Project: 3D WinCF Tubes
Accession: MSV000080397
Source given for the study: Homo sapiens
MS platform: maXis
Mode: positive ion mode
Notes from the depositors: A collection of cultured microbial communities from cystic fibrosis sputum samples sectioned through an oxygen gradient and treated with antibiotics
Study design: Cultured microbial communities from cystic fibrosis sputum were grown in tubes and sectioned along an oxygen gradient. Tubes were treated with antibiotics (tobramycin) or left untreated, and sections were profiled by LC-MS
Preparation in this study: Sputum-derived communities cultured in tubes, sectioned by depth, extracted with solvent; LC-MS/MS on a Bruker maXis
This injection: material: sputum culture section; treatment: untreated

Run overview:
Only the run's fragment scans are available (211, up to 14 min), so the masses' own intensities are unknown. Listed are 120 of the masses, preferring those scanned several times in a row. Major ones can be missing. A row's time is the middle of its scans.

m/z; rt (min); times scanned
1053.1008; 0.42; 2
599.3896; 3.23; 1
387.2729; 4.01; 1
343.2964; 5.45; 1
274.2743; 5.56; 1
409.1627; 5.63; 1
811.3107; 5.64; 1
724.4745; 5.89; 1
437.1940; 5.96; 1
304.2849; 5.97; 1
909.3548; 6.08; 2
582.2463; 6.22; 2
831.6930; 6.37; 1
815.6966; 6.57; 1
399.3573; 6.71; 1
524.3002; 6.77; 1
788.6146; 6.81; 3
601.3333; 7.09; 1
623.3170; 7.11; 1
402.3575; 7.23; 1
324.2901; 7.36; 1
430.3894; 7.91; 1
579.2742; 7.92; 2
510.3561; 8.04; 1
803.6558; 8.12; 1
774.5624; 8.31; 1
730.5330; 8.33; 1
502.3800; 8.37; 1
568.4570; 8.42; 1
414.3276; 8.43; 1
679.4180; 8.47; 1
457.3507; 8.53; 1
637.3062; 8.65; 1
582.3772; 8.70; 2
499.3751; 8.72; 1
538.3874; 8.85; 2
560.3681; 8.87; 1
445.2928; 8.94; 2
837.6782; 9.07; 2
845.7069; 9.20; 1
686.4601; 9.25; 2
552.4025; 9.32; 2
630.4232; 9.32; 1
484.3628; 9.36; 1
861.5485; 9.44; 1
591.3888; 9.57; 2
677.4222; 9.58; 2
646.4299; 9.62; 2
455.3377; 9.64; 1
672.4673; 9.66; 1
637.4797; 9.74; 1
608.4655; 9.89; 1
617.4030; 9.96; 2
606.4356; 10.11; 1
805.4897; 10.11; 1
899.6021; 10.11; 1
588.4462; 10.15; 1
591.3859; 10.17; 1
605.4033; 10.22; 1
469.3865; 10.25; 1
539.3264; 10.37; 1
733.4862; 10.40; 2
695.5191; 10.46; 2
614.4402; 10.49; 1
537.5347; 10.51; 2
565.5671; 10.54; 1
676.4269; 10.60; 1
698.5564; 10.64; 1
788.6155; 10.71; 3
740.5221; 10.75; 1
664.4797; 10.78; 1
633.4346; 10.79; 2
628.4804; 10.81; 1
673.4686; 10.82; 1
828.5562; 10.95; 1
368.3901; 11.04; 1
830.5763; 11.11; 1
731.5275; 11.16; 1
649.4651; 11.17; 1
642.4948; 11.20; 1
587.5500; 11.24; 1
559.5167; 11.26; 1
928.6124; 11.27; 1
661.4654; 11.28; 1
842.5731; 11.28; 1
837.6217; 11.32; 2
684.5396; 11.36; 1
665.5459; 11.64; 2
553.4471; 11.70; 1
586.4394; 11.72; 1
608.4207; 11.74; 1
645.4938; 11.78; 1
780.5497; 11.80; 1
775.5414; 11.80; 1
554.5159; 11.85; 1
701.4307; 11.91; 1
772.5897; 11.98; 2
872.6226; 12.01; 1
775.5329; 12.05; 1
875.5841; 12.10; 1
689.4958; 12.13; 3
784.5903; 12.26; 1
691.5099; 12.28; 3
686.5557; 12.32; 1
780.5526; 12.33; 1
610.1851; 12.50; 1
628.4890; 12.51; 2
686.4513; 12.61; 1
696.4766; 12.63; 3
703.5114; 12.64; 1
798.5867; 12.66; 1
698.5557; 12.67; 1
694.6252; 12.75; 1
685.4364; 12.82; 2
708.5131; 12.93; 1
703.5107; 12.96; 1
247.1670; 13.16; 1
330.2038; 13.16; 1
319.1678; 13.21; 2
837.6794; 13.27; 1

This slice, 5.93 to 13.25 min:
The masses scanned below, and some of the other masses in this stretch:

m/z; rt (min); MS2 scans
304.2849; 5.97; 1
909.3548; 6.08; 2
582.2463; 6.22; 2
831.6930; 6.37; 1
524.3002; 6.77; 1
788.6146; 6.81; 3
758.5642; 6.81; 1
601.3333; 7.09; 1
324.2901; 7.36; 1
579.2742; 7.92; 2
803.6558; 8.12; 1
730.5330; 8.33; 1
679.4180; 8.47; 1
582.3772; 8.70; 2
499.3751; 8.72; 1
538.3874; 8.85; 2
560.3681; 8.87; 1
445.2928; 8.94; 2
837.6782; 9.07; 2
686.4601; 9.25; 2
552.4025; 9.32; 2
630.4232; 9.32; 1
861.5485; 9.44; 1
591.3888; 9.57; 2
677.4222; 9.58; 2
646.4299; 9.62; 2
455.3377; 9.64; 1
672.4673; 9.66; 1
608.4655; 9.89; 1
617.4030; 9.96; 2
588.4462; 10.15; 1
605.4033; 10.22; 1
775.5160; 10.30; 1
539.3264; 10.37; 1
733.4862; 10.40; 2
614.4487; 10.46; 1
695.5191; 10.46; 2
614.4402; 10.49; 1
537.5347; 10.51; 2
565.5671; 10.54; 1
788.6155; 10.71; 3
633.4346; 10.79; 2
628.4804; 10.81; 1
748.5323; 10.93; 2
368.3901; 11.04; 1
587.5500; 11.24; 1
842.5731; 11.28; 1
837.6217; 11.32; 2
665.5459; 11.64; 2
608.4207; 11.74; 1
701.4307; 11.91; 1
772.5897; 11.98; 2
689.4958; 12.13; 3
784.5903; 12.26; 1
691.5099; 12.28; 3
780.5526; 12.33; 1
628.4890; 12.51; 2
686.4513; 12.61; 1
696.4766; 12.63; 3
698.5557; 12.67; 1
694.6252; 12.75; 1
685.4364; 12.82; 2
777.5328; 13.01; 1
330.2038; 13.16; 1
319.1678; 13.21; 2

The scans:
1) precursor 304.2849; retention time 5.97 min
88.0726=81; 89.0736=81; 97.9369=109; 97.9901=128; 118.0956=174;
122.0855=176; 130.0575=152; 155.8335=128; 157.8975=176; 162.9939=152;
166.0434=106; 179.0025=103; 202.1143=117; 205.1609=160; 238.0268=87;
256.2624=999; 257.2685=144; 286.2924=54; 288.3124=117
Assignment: Ion formula C17H38NO3+; adduct and structure open. A better scan would help confirm this. Some main peaks are unassigned, so the spectrum may be mixed.

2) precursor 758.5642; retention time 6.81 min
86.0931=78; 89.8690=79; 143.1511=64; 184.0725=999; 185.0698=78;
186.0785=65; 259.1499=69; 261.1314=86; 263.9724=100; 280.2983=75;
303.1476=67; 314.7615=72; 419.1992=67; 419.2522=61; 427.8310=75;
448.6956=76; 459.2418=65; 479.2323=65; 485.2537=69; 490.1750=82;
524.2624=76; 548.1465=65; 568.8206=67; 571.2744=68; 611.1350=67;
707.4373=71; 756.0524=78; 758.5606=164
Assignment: Tentatively the lipid PC 34:2 (C42H80NO8P, [M+H]+).
Peak assignments: 280.2983 C19H38N+; 419.2522 C21H40O6P+; 758.5606 C42H81NO8P+ precursor

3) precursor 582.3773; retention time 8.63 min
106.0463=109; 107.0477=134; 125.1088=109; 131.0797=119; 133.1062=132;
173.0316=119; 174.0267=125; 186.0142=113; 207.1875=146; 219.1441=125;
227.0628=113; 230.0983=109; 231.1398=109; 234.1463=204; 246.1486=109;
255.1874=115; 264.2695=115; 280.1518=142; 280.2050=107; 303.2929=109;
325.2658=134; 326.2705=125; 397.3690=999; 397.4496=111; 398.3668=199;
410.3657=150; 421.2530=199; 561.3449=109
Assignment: Tentative composition C28H57NO9P+.
Peak assignments: 107.0477 C7H7O+; 186.0142 C3H9NO6P+; 234.1463 C14H20NO2+; 246.1486 C15H20NO2+; 264.2695 C18H34N+; 280.1518 C15H22NO4+; 326.2705 C19H36NO3+; 397.3690 C25H49O3+

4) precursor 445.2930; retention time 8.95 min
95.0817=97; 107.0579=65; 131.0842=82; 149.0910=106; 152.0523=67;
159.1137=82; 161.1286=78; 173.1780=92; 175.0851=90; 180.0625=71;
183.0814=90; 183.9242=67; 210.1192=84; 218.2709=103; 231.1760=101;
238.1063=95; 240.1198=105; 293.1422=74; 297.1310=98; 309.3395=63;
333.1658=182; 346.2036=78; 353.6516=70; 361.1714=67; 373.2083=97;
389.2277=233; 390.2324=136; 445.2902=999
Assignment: Tentative composition C25H42NaO5+. This ion alone may not settle the call.

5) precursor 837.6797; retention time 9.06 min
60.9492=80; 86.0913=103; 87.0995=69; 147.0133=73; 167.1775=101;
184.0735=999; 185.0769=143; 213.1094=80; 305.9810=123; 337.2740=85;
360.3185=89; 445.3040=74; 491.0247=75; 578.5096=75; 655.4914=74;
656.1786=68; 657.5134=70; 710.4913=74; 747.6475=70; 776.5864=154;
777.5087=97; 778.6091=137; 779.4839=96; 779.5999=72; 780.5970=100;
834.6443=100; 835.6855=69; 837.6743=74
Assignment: Tentatively the lipid SM 44:4;O2 (C49H93N2O6P, [M+H]+). A better scan would help confirm this.
Peak assignments: 167.1775 C12H23+; 778.6091 C46H85NO6P+; 779.5999 C45H84N2O6P+; 837.6743 C49H94N2O6P+ precursor

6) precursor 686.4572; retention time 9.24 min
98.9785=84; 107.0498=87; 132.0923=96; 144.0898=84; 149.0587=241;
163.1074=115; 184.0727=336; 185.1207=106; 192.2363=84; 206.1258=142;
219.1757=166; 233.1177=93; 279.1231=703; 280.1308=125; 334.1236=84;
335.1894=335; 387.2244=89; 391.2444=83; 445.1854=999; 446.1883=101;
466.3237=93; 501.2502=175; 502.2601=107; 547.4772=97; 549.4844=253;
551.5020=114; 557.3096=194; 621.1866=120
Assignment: Small ions: 107.0498 C7H7O+.

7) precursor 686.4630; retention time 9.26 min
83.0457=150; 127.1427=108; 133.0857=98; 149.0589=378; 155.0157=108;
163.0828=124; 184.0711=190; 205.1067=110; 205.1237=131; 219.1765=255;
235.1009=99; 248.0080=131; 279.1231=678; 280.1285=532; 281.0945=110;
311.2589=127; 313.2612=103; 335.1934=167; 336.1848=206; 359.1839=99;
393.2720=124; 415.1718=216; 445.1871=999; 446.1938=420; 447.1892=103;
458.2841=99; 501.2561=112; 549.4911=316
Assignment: Ion formula C40H64NO8+; adduct and structure open. Class: Benzene and substituted derivatives. A better scan would help confirm this.
Peak assignments: 149.0589 C9H9O2+; 205.1067 C9H17O5+; 279.1231 C15H19O5+; 281.0945 C21H13O+; 311.2589 C19H35O3+; 359.1839 C21H27O5+; 415.1718 C23H27O7+; 445.1871 C24H29O8+

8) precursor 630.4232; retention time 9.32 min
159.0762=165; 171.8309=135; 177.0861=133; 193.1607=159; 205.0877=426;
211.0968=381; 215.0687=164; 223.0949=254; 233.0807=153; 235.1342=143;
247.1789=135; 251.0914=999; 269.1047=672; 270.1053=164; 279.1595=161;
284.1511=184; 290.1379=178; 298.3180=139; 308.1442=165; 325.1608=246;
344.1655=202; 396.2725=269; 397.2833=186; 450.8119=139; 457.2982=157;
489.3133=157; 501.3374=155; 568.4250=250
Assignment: Tentative composition C33H60NO10+. A better scan would help confirm this.
Peak assignments: 211.0968 C11H15O4+; 215.0687 C13H11O3+; 223.0949 C12H15O4+; 233.0807 C13H13O4+; 251.0914 C13H15O5+; 279.1595 C16H23O4+; 290.1379 C16H20NO4+; 308.1442 C23H18N+; 325.1608 C17H25O6+; 344.1655 C23H22NO2+; 396.2725 C22H38NO5+; 457.2982 C21H45O10+; 501.3374 C27H49O8+

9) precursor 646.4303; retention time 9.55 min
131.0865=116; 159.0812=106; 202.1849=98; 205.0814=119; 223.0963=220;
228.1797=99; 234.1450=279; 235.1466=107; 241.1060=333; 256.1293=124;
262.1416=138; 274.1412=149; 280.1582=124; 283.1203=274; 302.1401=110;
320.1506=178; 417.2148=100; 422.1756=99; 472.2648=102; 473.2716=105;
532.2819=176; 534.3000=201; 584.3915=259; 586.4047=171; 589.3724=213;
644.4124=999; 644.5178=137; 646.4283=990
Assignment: Losses from the precursor: C2H4O2 to 586.4047.

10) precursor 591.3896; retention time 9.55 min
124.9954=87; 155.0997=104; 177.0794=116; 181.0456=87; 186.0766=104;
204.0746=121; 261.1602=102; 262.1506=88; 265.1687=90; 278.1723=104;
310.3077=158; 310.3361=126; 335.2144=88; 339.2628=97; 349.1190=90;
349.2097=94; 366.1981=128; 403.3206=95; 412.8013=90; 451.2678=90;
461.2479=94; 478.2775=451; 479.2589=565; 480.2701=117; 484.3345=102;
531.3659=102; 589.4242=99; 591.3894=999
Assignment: Tentative composition C34H55O8+. A better scan would help confirm this.

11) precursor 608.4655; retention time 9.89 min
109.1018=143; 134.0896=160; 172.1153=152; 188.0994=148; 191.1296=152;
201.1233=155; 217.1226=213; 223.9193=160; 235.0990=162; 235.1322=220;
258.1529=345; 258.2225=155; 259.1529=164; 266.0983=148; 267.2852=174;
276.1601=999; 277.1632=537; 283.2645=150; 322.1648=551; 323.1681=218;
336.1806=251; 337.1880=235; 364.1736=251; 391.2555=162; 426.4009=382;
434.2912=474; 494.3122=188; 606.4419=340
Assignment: Small ions: 109.1018 C8H13+.

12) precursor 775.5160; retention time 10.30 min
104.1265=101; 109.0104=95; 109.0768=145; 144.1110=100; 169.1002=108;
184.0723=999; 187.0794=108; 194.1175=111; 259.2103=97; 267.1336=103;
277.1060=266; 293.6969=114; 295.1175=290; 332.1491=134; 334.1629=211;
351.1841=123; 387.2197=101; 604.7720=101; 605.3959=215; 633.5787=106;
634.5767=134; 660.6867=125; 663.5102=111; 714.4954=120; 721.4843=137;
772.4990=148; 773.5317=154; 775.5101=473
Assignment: Losses from the precursor: 3 H2O to 721.4843. Small ions: 109.0768 C6H9N2+.

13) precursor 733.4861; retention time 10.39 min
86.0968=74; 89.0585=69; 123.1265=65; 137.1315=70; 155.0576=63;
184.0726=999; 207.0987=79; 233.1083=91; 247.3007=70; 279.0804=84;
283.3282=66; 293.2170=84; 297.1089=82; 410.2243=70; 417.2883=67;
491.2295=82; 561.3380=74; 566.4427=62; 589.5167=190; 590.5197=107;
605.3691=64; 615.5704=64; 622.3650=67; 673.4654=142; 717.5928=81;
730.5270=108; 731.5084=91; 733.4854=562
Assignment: Losses from the precursor: C2H4O2 to 673.4654. Small ions: 89.0585 C4H9O2+, 86.0968 C5H12N+.

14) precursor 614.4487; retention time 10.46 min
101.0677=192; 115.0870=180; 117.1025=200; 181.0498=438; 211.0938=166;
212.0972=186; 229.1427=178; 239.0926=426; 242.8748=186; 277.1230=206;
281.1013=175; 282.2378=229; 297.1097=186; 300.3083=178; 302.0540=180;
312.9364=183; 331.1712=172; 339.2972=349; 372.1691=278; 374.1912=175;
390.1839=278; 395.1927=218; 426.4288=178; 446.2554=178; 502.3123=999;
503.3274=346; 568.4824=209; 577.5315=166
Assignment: Small ions: 117.1025 C5H13N2O+, 115.0870 C5H11N2O+.

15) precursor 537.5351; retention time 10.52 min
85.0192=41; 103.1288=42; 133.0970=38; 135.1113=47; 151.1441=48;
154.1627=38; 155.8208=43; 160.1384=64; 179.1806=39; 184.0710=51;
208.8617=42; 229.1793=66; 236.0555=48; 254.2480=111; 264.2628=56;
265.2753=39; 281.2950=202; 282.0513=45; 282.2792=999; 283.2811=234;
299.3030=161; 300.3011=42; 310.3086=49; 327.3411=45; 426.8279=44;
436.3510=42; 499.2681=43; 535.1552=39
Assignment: Tentative composition C34H69N2O2+.
Candidates for C34H68N2O2 [M+H]+, with the chance of each: N-[2-(hexadecanoylamino)ethyl]hexadecanamide, CCCCCCCCCCCCCCCC(=O)NCCNC(=O)CCCCCCCCCCCCCCC (29%); not listed (71%)
Peak assignments: 135.1113 C5H15N2O2+; 254.2480 C16H32NO+; 281.2950 C18H37N2+; 282.2792 C18H36NO+; 299.3030 C18H39N2O+; 310.3086 C20H40NO+

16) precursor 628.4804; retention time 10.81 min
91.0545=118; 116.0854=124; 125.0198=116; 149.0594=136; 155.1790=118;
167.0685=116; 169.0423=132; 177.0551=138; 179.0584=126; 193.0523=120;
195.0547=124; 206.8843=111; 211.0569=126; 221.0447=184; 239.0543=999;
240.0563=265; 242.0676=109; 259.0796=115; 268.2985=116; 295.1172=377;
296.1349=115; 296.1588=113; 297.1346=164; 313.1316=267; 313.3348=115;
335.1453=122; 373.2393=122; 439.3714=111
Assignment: Small ions: 155.1790 C11H23+, 91.0545 C7H7+.

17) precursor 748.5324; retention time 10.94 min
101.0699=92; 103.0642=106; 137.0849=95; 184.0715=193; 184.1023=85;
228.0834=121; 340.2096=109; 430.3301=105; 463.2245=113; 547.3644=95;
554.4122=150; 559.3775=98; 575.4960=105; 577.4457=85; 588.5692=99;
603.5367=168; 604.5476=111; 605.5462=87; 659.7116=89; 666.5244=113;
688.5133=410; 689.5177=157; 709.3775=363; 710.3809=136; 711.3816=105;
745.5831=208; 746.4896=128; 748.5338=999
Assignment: Losses from the precursor: C2H4O2 to 688.5133. Small ions: 101.0699 C4H9N2O+.

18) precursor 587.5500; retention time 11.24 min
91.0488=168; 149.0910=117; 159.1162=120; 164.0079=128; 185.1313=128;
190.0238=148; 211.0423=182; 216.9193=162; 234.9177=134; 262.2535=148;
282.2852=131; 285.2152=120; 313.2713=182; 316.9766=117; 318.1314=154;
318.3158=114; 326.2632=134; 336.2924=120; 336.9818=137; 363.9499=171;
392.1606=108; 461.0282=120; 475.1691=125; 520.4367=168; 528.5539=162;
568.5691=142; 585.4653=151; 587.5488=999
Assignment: Ion formula C36H72N2NaO2+; adduct and structure open. This ion alone may not settle the call.

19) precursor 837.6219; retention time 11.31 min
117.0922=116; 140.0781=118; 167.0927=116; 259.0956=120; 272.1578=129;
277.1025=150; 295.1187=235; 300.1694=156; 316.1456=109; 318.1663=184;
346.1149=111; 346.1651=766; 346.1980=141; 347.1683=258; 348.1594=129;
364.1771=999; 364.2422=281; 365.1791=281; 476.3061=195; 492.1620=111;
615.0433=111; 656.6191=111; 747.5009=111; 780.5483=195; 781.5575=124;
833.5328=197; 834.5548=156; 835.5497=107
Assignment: Losses from the precursor: C4H8 to 781.5575.

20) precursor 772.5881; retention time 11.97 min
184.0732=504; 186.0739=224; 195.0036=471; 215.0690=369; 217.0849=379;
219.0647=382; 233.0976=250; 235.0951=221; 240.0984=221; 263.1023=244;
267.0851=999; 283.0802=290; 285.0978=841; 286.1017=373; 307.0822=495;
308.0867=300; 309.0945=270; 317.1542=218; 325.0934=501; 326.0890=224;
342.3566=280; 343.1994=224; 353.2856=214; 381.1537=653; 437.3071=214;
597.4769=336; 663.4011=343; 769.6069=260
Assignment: Tentative composition C43H83NO8P+. A better scan would help confirm this.

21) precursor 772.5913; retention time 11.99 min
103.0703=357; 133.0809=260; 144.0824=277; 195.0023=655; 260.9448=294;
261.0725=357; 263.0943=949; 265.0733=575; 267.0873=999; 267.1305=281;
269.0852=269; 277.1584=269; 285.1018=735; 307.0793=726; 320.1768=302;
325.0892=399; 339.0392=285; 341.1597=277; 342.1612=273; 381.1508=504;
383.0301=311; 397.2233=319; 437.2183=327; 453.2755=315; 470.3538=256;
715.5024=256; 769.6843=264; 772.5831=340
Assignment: Tentative composition C43H83NO8P+. A better scan would help confirm this.

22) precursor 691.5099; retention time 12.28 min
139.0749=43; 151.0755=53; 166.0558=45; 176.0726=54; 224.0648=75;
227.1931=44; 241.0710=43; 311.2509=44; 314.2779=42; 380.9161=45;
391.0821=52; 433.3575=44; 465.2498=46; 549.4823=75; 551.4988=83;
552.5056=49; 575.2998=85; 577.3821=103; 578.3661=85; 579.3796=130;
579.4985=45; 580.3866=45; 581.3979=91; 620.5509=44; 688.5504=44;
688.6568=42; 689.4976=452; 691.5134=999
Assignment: Tentative composition C39H72NaO8+. This ion alone may not settle the call.

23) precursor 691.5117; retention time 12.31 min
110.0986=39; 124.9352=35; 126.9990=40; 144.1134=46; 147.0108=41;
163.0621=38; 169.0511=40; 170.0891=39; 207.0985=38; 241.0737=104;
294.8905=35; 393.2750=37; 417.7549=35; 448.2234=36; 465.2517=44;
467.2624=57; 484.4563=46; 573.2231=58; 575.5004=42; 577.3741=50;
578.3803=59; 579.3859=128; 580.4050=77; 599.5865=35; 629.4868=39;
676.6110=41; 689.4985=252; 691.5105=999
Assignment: Tentative composition C39H72NaO8+. This ion alone may not settle the call.

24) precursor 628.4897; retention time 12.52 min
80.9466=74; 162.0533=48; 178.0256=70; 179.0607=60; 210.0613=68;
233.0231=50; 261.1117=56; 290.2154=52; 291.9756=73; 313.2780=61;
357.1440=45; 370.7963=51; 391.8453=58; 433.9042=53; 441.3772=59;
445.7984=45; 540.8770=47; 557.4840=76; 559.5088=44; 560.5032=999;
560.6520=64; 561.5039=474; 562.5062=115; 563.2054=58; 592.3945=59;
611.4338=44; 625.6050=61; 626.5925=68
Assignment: Tentative composition C37H67NNaO5+. This ion alone may not settle the call.
Peak assignments: 261.1117 C15H17O4+; 557.4840 C35H66NaO3+; 559.5088 C37H67O3+

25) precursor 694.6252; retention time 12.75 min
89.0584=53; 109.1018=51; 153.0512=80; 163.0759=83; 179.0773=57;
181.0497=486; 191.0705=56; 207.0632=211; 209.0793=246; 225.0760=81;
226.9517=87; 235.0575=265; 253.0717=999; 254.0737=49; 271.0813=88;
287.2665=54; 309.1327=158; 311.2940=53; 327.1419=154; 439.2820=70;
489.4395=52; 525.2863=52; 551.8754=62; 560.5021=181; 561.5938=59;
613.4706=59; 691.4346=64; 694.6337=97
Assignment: Small ions: 109.1018 C8H13+, 89.0584 C4H9O2+.

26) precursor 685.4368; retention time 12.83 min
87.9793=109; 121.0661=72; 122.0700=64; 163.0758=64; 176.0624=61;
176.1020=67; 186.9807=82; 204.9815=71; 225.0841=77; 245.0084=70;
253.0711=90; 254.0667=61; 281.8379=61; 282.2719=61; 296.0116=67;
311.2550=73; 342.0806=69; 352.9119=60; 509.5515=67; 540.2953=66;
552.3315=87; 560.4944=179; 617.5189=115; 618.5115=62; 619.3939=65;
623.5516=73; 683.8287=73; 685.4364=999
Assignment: Ion formula C42H63NaO4P+; adduct and structure open. This ion alone may not settle the call.

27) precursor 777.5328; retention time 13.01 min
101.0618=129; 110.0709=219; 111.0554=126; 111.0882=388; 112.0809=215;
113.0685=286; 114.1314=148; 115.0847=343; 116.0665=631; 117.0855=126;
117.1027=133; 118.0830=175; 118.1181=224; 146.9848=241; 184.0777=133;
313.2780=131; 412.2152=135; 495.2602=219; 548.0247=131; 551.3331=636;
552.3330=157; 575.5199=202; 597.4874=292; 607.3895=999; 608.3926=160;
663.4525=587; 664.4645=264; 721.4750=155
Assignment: Small ions: 117.1027 C5H13N2O+, 111.0554 C5H7N2O+.

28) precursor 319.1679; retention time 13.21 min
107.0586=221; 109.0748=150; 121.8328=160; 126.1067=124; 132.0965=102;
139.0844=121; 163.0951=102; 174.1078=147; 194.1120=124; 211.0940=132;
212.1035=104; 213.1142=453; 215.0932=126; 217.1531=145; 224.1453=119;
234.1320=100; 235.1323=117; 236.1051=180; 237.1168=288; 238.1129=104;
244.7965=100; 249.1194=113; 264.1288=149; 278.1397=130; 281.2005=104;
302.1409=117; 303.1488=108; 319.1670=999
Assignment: Losses from the precursor: NH3 to 302.1409. Formula candidates: C14H27N2O4S+ 0.49.

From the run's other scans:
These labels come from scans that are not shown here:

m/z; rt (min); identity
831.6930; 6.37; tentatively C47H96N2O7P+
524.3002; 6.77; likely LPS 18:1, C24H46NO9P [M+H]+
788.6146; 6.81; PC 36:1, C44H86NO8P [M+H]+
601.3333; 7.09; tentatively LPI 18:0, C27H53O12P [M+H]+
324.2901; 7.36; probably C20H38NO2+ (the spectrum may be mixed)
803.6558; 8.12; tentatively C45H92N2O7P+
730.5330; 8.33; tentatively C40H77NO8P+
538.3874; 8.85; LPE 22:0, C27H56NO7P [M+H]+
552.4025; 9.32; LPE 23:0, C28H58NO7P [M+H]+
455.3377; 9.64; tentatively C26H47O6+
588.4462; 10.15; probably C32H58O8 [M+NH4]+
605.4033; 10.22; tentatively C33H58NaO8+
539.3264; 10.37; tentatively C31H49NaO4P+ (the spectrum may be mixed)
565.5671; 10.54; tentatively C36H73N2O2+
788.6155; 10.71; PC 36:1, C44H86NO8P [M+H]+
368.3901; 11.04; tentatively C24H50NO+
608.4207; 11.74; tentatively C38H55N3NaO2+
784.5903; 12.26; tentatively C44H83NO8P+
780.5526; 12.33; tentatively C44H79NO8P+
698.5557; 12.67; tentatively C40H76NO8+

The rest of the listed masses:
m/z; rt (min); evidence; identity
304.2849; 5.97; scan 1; probably C17H38NO3+ (the spectrum may be mixed)
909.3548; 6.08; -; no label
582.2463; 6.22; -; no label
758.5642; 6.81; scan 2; tentatively PC 34:2, C42H80NO8P [M+H]+
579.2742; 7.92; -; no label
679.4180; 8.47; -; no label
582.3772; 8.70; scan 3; tentatively C28H57NO9P+
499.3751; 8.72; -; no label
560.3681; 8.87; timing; probably [M+Na]+ of the molecule that gives 538.3874 (LPE 22:0)
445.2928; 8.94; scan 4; tentatively C25H42NaO5+
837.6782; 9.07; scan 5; tentatively SM 44:4;O2, C49H93N2O6P [M+H]+
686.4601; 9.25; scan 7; probably C40H64NO8+
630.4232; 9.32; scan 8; tentatively C33H60NO10+
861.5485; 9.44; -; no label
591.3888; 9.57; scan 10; tentatively C34H55O8+
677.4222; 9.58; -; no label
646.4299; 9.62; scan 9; no label
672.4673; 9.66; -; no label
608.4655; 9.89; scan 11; no label
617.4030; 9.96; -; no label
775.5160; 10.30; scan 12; no label
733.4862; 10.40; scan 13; no label
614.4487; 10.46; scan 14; no label
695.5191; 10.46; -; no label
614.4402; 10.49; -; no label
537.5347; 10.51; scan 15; tentatively C34H69N2O2+
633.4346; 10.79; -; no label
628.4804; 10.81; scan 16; no label
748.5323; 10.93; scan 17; no label
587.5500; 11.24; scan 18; probably C36H72N2NaO2+
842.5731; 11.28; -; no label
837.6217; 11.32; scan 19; no label
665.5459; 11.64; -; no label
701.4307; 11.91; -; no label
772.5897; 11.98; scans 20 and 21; tentatively C43H83NO8P+
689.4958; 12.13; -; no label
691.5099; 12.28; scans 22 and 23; tentatively C39H72NaO8+
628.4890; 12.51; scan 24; tentatively C37H67NNaO5+
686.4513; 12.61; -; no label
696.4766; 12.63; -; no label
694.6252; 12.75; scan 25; no label
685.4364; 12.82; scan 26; probably C42H63NaO4P+
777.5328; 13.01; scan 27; no label
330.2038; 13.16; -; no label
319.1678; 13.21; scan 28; no label

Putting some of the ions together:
- At 8.85 min, 2 masses probably come from one molecule, LPE 22:0 (C27H56NO7P): 538.3874 [M+H]+ and 560.3681 [M+Na]+.